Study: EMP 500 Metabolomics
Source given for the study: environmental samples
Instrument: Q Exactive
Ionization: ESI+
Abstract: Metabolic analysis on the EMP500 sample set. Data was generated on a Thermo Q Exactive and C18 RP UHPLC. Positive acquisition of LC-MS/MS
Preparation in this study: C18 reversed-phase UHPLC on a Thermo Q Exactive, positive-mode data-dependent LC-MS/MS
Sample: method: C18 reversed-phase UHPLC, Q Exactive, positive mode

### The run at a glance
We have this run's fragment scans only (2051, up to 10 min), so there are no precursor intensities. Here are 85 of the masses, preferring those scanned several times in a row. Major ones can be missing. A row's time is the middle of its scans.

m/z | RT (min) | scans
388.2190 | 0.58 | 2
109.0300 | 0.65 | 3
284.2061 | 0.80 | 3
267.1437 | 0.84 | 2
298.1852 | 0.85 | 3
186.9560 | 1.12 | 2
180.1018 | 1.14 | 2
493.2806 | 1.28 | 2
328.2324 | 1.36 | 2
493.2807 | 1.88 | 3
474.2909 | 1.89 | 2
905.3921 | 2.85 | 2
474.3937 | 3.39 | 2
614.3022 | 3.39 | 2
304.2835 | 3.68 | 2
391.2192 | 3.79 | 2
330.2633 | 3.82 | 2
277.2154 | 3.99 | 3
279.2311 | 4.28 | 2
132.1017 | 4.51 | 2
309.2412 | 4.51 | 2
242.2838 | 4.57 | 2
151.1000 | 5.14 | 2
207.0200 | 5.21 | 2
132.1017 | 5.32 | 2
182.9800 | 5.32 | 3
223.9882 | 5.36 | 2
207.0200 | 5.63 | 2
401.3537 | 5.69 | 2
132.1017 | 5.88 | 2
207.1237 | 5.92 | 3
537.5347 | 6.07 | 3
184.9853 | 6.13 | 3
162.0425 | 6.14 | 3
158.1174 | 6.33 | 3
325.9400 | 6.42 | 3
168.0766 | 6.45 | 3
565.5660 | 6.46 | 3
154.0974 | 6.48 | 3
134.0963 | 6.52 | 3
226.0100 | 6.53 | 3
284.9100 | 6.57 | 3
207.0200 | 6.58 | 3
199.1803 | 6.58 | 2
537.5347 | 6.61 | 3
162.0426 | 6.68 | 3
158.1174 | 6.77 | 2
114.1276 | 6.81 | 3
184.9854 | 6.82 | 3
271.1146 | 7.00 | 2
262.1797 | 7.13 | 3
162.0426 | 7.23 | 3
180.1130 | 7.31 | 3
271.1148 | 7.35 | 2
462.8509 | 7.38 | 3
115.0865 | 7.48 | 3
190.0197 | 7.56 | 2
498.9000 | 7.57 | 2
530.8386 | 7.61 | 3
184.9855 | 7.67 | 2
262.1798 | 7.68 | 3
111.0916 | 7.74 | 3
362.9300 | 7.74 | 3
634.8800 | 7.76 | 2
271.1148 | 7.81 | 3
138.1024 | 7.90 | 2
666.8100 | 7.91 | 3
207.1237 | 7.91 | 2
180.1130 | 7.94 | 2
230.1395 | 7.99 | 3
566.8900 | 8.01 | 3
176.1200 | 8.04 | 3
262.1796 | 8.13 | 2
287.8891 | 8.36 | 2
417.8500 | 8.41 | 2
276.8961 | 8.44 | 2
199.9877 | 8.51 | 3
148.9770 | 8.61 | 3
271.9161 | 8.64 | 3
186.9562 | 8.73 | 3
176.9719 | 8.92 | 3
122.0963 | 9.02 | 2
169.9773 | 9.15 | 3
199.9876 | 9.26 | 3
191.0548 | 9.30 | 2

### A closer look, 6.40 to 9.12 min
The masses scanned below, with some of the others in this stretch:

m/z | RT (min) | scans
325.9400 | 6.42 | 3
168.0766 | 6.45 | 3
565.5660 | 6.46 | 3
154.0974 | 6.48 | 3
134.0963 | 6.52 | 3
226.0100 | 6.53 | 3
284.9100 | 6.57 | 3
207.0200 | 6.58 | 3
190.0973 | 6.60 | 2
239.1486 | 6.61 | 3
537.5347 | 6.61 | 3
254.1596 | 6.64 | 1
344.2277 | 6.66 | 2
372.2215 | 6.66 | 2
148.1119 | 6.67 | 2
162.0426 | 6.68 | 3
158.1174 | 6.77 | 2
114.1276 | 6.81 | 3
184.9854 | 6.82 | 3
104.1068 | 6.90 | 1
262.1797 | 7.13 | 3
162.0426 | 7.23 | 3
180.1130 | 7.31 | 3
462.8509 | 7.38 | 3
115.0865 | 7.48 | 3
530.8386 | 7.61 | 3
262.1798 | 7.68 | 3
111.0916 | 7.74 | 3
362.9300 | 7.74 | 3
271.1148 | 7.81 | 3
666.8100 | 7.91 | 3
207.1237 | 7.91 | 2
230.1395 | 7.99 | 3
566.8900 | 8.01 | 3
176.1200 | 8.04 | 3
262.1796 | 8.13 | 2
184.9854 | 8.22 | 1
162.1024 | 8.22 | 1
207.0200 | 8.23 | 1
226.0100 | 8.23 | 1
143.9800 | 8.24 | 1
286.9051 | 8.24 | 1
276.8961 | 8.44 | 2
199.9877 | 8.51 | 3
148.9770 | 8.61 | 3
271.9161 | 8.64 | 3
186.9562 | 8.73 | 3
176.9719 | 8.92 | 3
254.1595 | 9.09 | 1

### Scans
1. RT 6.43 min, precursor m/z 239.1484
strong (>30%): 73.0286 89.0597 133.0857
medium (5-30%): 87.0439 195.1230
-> Composition C10H23O6+; not identified further. Confidence 1.00.
Peak formulas, by exact mass:
- m/z 73.0286 C3H5O2+
- m/z 87.0439 C4H7O2+
- m/z 89.0597 C4H9O2+
- m/z 133.0857 C6H13O3+
- m/z 195.1230 C8H19O5+

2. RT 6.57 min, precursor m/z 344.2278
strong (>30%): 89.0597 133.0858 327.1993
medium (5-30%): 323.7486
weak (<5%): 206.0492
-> heptaethylene glycol, OCCOCCOCCOCCOCCOCCOCCO; C14H30O8, [M+NH4]+. No standard was run. Confidence 0.94.
Chance of each structure for C14H30O8 [M+NH4]+:
- heptaethylene glycol, OCCOCCOCCOCCOCCOCCOCCO 94%
- something else 6%
Peak formulas, by exact mass:
- m/z 89.0597 C4H9O2+
- m/z 133.0858 C6H13O3+

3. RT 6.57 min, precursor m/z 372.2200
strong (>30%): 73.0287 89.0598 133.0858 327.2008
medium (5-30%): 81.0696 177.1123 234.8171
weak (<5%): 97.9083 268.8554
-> C15H34NO9+; most likely C15H30O9 as [M+NH4]+. No structure assigned. Confidence 0.99.
Chance of each structure for C15H30O9 [M+NH4]+:
- O=COCCOCCOCCOCCOCCOCCOCCO (in silico) 22%
- O=C(O)CCOCCOCCOCCOCCOCCOCCO 5%
- something else 73%
Peak formulas, by exact mass:
- m/z 73.0287 C3H5O2+
- m/z 81.0696 C6H9+
- m/z 89.0598 C4H9O2+
- m/z 133.0858 C6H13O3+
- m/z 177.1123 C8H17O4+
- m/z 327.2008 C14H31O8+

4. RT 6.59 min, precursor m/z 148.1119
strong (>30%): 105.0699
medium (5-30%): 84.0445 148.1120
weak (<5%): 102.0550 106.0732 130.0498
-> Composition C10H14N+; not identified further. Confidence 0.99.
Peak formulas, by exact mass:
- m/z 105.0699 C8H9+
- m/z 148.1120 C10H14N+ (precursor)

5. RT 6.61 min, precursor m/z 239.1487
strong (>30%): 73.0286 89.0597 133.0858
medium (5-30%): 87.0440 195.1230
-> Composition C10H23O6+; not identified further. Confidence 1.00.
Peak formulas, by exact mass:
- m/z 73.0286 C3H5O2+
- m/z 87.0440 C4H7O2+
- m/z 89.0597 C4H9O2+
- m/z 133.0858 C6H13O3+
- m/z 195.1230 C8H19O5+

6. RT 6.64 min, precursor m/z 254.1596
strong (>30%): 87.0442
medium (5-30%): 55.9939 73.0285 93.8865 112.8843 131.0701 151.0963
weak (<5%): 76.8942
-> C10H24NO6+; most likely C10H20O6 as [M+NH4]+. No structure assigned. Confidence 0.96.
Chance of each structure for C10H20O6 [M+NH4]+:
- O=CCOCCOCCOCCOCCO 7%
- 2-[2-[2-(2-hydroxyethoxy)ethoxy]ethoxy]ethyl acetate, CC(=O)OCCOCCOCCOCCO (in silico) 3%
- something else 90%
Peak formulas, by exact mass:
- m/z 73.0285 C3H5O2+
- m/z 87.0442 C4H7O2+
- m/z 131.0701 C6H11O3+
- m/z 151.0963 C6H15O4+

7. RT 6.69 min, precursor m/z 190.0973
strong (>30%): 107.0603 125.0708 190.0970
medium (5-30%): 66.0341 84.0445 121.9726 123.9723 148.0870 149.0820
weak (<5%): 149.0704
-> C10H12N3O+; most likely C10H11N3O as [M+H]+. No structure assigned. Confidence 0.92.
Chance of each structure for C10H11N3O [M+H]+:
- Cc1cc(C)n2c(=O)cc(C)nc2n1 (in silico) 20%
- something else 80%
Peak formulas, by exact mass:
- m/z 66.0341 C4H4N+
- m/z 84.0445 C4H6NO+
- m/z 107.0603 C6H7N2+
- m/z 125.0708 C6H9N2O+
- m/z 148.0870 C8H10N3+
- m/z 149.0704 C8H9N2O+
- m/z 190.0970 C10H12N3O+ (precursor)

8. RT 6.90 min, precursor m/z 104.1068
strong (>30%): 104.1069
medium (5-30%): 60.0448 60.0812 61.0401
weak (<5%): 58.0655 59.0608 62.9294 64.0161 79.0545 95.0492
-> Likely Choline, C[N+](C)(C)CCO (C5H14NO, [M]+). Confidence 0.80.
Chance of each structure for C5H14NO [M]+:
- Choline, C[N+](C)(C)CCO 80%
- something else 20%
Peak formulas, by exact mass:
- m/z 58.0655 C3H8N+ dimethyliminium
- m/z 60.0448 C2H6NO+
- m/z 60.0812 C3H10N+ protonated trimethylamine
- m/z 104.1069 C5H14NO+ (precursor)

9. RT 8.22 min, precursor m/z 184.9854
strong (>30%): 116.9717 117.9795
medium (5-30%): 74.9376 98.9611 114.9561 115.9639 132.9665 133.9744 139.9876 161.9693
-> Reads as inorganic or metal-containing ion. Confidence 0.80.

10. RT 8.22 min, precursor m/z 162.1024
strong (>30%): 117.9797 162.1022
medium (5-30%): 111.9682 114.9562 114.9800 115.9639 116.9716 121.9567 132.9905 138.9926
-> Composition C9H12N3+; not identified further. This scan alone may not settle the call.

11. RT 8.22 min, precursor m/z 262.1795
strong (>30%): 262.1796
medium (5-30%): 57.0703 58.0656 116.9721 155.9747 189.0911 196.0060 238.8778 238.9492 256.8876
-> Tentative composition C16H24NO2+. This scan alone may not settle the call.

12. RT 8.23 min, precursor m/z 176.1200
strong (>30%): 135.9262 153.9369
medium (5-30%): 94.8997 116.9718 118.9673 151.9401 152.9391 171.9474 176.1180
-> Reads as inorganic or metal-containing ion. Confidence 0.80.

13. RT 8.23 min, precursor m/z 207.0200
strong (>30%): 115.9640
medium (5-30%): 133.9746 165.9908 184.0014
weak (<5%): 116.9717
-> Reads as inorganic or metal-containing ion. This scan alone may not settle the call. Confidence 0.78.

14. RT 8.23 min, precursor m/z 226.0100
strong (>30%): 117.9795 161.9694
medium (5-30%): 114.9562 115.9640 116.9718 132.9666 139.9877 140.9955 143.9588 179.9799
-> Reads as inorganic or metal-containing ion. Confidence 0.80.

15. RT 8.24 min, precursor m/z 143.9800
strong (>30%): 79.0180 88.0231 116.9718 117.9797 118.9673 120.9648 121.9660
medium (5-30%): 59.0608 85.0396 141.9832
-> Reads as inorganic or metal-containing ion. Confidence 0.80.

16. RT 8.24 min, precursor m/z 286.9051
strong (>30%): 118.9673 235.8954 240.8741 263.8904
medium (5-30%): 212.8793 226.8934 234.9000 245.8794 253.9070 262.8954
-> Reads as inorganic or metal-containing ion. Confidence 0.80.

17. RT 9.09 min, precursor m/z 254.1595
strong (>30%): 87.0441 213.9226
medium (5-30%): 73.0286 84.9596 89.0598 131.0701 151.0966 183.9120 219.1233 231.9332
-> C10H24NO6+; most likely C10H20O6 as [M+NH4]+. No structure assigned. Much of the strong signal is not assigned to this ion.

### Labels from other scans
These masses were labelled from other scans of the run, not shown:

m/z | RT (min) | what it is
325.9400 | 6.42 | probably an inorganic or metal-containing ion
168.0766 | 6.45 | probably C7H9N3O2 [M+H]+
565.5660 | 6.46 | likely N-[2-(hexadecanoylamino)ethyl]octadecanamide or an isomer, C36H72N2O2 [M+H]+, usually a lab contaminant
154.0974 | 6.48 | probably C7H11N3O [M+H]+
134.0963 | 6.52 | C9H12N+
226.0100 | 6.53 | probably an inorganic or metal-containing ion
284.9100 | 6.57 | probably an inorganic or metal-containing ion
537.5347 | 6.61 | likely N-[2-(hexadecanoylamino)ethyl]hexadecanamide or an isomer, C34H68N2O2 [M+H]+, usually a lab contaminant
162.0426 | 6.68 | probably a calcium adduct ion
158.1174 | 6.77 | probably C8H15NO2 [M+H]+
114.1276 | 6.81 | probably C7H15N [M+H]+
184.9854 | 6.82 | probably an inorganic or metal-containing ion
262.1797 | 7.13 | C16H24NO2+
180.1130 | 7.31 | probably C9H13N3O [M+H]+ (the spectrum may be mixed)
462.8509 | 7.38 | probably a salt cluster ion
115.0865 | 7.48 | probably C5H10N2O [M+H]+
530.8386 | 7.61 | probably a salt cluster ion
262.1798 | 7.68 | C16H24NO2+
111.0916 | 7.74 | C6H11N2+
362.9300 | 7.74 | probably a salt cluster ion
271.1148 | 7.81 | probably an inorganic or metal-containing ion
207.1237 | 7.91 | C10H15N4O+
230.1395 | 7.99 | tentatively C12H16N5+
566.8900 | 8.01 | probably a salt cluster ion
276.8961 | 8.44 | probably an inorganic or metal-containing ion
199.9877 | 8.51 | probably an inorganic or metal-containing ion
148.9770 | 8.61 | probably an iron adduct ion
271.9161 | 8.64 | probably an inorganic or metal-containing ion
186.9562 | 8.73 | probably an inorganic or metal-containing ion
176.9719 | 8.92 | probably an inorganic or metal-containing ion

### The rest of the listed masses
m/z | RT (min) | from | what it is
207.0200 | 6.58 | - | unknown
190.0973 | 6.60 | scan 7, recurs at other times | probably C10H11N3O [M+H]+ (perhaps background, or a peak's tail)
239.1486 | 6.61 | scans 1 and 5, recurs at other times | C10H23O6+ (perhaps background, or a peak's tail)
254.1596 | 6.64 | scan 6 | probably C10H20O6 [M+NH4]+
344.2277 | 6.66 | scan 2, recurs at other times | heptaethylene glycol, C14H30O8 [M+NH4]+, usually a lab contaminant (perhaps background, or a peak's tail)
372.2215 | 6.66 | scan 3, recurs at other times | probably C15H30O9 [M+NH4]+ (perhaps background, or a peak's tail)
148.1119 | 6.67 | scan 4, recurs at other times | C10H14N+ (perhaps background, or a peak's tail)
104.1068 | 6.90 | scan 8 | likely Choline, C5H14NO [M]+
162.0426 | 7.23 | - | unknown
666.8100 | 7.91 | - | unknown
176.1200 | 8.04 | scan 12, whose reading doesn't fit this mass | unknown
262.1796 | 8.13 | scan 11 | tentatively C16H24NO2+
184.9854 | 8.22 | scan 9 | probably an inorganic or metal-containing ion
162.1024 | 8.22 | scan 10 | probably C9H12N3+
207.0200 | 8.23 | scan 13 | probably an inorganic or metal-containing ion
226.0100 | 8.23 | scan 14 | probably an inorganic or metal-containing ion
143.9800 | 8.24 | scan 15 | probably an inorganic or metal-containing ion
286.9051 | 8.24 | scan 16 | probably an inorganic or metal-containing ion
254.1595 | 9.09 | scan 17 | probably C10H20O6 [M+NH4]+ (the spectrum may be mixed)